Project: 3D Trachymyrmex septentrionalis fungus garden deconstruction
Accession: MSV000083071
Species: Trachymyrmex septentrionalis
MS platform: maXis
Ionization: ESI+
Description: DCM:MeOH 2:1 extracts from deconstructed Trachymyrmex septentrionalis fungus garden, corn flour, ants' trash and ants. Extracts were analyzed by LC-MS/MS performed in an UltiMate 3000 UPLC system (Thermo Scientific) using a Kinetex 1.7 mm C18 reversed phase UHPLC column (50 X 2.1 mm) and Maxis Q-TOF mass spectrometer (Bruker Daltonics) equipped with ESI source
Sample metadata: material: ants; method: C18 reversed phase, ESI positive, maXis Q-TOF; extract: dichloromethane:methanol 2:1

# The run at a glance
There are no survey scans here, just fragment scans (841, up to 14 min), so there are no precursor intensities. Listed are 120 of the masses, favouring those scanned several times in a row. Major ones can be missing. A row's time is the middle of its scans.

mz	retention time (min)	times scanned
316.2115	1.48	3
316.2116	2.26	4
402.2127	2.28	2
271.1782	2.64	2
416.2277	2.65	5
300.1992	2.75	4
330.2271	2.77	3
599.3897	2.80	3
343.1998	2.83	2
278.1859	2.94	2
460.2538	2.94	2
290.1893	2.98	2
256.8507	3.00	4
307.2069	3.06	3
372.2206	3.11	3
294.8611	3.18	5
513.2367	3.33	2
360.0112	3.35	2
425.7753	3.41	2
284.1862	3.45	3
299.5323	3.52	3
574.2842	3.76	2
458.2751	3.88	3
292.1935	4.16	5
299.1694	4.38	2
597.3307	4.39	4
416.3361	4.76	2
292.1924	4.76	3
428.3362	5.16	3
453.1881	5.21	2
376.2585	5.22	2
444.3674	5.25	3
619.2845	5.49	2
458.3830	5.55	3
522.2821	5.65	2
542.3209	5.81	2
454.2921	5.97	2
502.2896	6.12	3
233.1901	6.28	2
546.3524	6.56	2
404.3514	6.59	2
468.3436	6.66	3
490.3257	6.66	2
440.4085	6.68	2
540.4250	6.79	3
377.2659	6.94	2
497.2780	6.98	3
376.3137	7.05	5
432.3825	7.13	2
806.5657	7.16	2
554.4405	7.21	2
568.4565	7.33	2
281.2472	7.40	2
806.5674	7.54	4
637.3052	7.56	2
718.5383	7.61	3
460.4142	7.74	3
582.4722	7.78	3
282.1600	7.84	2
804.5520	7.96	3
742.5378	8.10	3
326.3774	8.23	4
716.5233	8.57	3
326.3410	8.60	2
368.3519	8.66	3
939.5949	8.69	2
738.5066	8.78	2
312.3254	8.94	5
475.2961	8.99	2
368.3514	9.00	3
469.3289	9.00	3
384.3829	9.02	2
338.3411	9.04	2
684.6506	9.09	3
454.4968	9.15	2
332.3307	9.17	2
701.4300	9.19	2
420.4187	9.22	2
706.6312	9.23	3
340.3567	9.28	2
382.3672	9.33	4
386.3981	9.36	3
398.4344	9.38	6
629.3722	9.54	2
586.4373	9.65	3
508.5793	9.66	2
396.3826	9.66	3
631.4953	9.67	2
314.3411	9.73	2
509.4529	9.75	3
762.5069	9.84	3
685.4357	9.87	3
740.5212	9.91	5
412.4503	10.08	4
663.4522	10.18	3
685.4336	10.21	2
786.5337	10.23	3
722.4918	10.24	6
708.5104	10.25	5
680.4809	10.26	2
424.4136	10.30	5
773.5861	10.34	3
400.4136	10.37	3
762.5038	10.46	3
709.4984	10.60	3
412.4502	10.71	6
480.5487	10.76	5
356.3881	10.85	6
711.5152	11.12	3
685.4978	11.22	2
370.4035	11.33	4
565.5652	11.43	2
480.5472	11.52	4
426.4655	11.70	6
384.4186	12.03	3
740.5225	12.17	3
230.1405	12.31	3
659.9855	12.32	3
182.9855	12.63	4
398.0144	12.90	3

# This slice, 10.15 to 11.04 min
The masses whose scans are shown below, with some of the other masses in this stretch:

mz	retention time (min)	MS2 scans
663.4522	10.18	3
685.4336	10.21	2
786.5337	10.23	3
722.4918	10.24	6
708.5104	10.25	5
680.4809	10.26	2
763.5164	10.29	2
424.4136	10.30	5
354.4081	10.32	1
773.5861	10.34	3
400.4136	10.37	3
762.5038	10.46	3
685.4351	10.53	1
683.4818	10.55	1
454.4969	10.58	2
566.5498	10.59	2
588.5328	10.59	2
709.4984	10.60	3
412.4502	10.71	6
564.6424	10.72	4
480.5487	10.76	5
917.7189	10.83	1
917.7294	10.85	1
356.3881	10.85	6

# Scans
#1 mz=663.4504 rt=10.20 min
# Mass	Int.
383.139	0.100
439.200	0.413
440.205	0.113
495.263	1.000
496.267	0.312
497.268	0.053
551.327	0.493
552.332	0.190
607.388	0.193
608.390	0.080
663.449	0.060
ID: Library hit: Tris(2,4-di-tert-butylphenyl)phosphate; C42H63O4P; [M+H]+; C(C)(C)(C)c1ccc(OP(=O)(Oc2ccc(C(C)(C)C)cc2C(C)(C)C)Oc2ccc(C(C)(C)C)cc2C(C)(C)C)c(C(C)(C)C)c1. Stereochemistry is not determined.
Fragment ions:
  663.449 C42H64O4P+ (precursor)
  551.327 C34H48O4P+

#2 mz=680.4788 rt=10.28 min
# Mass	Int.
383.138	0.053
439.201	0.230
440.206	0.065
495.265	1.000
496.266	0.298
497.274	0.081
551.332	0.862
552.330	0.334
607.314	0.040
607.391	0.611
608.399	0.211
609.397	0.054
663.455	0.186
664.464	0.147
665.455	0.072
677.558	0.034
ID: Elutes with scan 1, and the two masses fit one molecule, C42H63O4P, as [M+H]+ there and [M+NH4]+ here. So this ion is probably C42H67NO4P+.
Fragment ions:
  664.464 C42H65O4P+•
  663.455 C42H64O4P+ loss of NH3
  608.399 C38H57O4P+•
  607.391 C38H56O4P+ loss of C4H11N
  551.332 C34H48O4P+
  496.266 C29H39NO4P+
  495.265 C30H40O4P+

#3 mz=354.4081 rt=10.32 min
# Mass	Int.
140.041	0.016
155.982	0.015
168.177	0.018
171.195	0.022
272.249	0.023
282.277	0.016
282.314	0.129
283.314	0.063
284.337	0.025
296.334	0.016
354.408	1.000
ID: Ion formula C24H52N+; adduct and structure open.

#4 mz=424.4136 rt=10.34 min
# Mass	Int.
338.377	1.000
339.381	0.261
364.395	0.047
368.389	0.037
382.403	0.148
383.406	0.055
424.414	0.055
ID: Best ion formula, uncertain: C27H54NO2+. (p = 0.76).
Fragment ions:
  424.414 C27H54NO2+ (precursor)
  382.403 C25H52NO+ loss of C2H2O
  364.395 C25H50N+ loss of C2H4O2
  338.377 C23H48N+ loss of C4H6O2

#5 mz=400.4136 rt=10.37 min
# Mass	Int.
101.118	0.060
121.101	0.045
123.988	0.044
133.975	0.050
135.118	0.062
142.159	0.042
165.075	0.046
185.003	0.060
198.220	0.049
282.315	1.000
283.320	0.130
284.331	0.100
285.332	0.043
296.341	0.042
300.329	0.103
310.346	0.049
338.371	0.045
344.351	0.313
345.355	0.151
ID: Best ion formula, uncertain: C25H54NO2+. A better scan would help confirm this. (p = 0.77).
Fragment ions:
  310.346 C21H44N+ loss of C4H10O2
  300.329 C19H42NO+
  284.331 C19H42N+
  282.315 C19H40N+
  142.159 C9H20N+
  135.118 C10H15+
  121.101 C9H13+

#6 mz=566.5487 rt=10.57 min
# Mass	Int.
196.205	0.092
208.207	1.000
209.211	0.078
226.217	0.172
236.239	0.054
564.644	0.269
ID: A weak lead: Cer 36:1;O2, C36H71NO3, [M+H]+. A better scan would help confirm this. (p = 0.53).
Fragment ions:
  236.239 C16H30N+
  226.217 C14H28NO+
  208.207 C14H26N+

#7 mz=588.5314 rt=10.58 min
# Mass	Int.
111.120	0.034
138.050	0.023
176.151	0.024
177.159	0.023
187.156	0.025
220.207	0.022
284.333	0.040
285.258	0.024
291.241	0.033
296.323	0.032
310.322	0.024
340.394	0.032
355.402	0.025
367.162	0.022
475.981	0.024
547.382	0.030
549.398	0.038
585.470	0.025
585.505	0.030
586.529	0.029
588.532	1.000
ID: Comes out with scan 6, and together they fit one molecule, C36H71NO3, as [M+H]+ there and [M+Na]+ here. That would make the ion C36H71NNaO3+.

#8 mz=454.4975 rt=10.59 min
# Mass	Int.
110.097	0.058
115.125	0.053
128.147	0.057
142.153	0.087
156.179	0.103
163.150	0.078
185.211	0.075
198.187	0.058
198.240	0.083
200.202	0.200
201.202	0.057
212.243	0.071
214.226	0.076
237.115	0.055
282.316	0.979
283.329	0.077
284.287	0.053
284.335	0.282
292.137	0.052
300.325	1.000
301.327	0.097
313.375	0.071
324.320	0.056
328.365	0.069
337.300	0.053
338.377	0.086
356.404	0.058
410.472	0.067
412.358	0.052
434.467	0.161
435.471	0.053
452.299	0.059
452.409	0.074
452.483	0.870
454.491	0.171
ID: Best ion formula, uncertain: C30H64NO+. A better scan would help confirm this.

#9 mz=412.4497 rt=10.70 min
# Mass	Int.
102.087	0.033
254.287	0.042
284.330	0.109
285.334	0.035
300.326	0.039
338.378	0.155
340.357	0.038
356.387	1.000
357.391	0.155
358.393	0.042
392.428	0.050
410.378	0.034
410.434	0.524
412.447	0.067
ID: Best ion formula, uncertain: C27H58NO+. A better scan would help confirm this.

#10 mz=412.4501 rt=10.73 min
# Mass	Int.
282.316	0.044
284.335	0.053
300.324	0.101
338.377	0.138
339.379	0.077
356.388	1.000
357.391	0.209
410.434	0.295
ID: Best ion formula, uncertain: C27H58NO+. A better scan would help confirm this. (p = 0.87).
Fragment ions:
  356.388 C23H50NO+ loss of C4H8
  282.316 C19H40N+

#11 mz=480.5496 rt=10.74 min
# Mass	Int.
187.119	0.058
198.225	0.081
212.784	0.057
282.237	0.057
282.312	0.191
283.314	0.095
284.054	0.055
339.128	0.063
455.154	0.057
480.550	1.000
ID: Best ion formula, uncertain: C33H70N+. A better scan would help confirm this.

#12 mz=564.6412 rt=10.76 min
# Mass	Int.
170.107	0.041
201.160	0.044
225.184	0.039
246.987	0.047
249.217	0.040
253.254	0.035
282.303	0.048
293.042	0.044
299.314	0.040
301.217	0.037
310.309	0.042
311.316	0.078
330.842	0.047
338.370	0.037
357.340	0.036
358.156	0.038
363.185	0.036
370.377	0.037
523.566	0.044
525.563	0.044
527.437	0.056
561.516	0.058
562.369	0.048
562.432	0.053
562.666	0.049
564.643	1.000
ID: Best ion formula, uncertain: C39H82N+. A better scan would help confirm this.

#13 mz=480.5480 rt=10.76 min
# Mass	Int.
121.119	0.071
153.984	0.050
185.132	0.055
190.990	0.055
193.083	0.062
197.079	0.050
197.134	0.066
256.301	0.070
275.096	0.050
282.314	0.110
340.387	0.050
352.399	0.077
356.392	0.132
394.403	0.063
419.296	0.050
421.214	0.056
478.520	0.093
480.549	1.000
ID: Best ion formula, uncertain: C33H70N+. A better scan would help confirm this.

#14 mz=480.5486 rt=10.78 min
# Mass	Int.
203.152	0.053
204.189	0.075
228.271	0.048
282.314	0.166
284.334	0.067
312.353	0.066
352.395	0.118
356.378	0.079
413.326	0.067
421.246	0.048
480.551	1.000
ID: Best ion formula, uncertain: C33H70N+.

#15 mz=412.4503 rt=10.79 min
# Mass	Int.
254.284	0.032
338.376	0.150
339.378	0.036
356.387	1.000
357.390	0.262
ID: Best ion formula, uncertain: C27H58NO+. A better scan would help confirm this.

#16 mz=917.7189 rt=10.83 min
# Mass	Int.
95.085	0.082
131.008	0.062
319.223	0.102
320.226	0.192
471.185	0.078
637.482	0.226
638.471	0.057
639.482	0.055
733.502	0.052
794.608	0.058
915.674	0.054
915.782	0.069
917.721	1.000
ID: Best ion formula, uncertain: C57H98NaO7+. The call may need more than this one scan.

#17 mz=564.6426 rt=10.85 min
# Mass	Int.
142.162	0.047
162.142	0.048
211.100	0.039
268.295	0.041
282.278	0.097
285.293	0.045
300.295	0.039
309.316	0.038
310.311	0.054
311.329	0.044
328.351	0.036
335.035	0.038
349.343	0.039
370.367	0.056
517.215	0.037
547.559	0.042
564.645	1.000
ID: Best ion formula, uncertain: C39H82N+. A better scan would help confirm this.

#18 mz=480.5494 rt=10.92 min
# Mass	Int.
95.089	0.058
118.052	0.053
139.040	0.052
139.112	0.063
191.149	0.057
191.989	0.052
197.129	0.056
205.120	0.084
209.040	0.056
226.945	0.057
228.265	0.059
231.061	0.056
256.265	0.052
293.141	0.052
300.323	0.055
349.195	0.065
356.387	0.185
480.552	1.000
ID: Best ion formula, uncertain: C33H70N+. A better scan would help confirm this.

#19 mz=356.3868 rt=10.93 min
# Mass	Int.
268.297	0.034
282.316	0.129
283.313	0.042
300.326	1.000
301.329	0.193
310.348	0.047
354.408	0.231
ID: Best ion formula, uncertain: C23H50NO+. Possibly formed in the source. (p = 0.57).
Fragment ions:
  310.348 C21H44N+ loss of C2H6O
  300.326 C19H42NO+ loss of C4H8
  282.316 C19H40N+ loss of C4H10O

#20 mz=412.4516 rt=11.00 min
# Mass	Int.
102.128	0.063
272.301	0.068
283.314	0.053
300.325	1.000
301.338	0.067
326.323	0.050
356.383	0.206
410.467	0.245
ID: Ion formula C27H58NO+; adduct and structure open. A better scan would help confirm this.

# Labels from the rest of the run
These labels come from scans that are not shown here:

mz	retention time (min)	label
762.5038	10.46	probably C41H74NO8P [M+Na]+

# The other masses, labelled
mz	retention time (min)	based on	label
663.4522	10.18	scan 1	putatively Tris(2,4-di-tert-butylphenyl)phosphate, C42H63O4P [M+H]+, usually a lab contaminant
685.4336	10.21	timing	probably [M+Na]+ of the molecule that gives 663.4522 (putatively Tris(2,4-di-tert-butylphenyl)phosphate), usually a lab contaminant
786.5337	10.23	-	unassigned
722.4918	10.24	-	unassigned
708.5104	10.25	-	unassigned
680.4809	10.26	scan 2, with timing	probably [M+NH4]+ of the molecule that gives 663.4522 (putatively Tris(2,4-di-tert-butylphenyl)phosphate), usually a lab contaminant
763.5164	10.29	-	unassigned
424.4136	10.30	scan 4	tentatively C27H54NO2+
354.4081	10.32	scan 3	probably C24H52N+
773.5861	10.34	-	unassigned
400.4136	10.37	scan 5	tentatively C25H54NO2+
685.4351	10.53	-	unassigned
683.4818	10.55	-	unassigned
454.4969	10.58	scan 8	tentatively C30H64NO+
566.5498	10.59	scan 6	tentatively Cer 36:1;O2, C36H71NO3 [M+H]+
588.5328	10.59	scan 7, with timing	probably [M+Na]+ of the molecule that gives 566.5498 (tentatively Cer 36:1;O2)
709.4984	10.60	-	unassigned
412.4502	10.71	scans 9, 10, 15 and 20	tentatively C27H58NO+
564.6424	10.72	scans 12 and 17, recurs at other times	tentatively C39H82N+ (perhaps background, or a peak's tail)
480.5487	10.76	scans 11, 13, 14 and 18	tentatively C33H70N+
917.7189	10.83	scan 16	tentatively C57H98NaO7+
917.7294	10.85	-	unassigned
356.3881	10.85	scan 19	tentatively C23H50NO+

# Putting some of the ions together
- At 10.18 min, 3 masses probably come from one molecule, putatively Tris(2,4-di-tert-butylphenyl)phosphate (C42H63O4P), usually a lab contaminant: 663.4522 [M+H]+, 685.4336 [M+Na]+ and 680.4809 [M+NH4]+.
- At 10.59 min, 2 masses probably come from one molecule, tentatively Cer 36:1;O2 (C36H71NO3): 566.5498 [M+H]+ and 588.5328 [M+Na]+.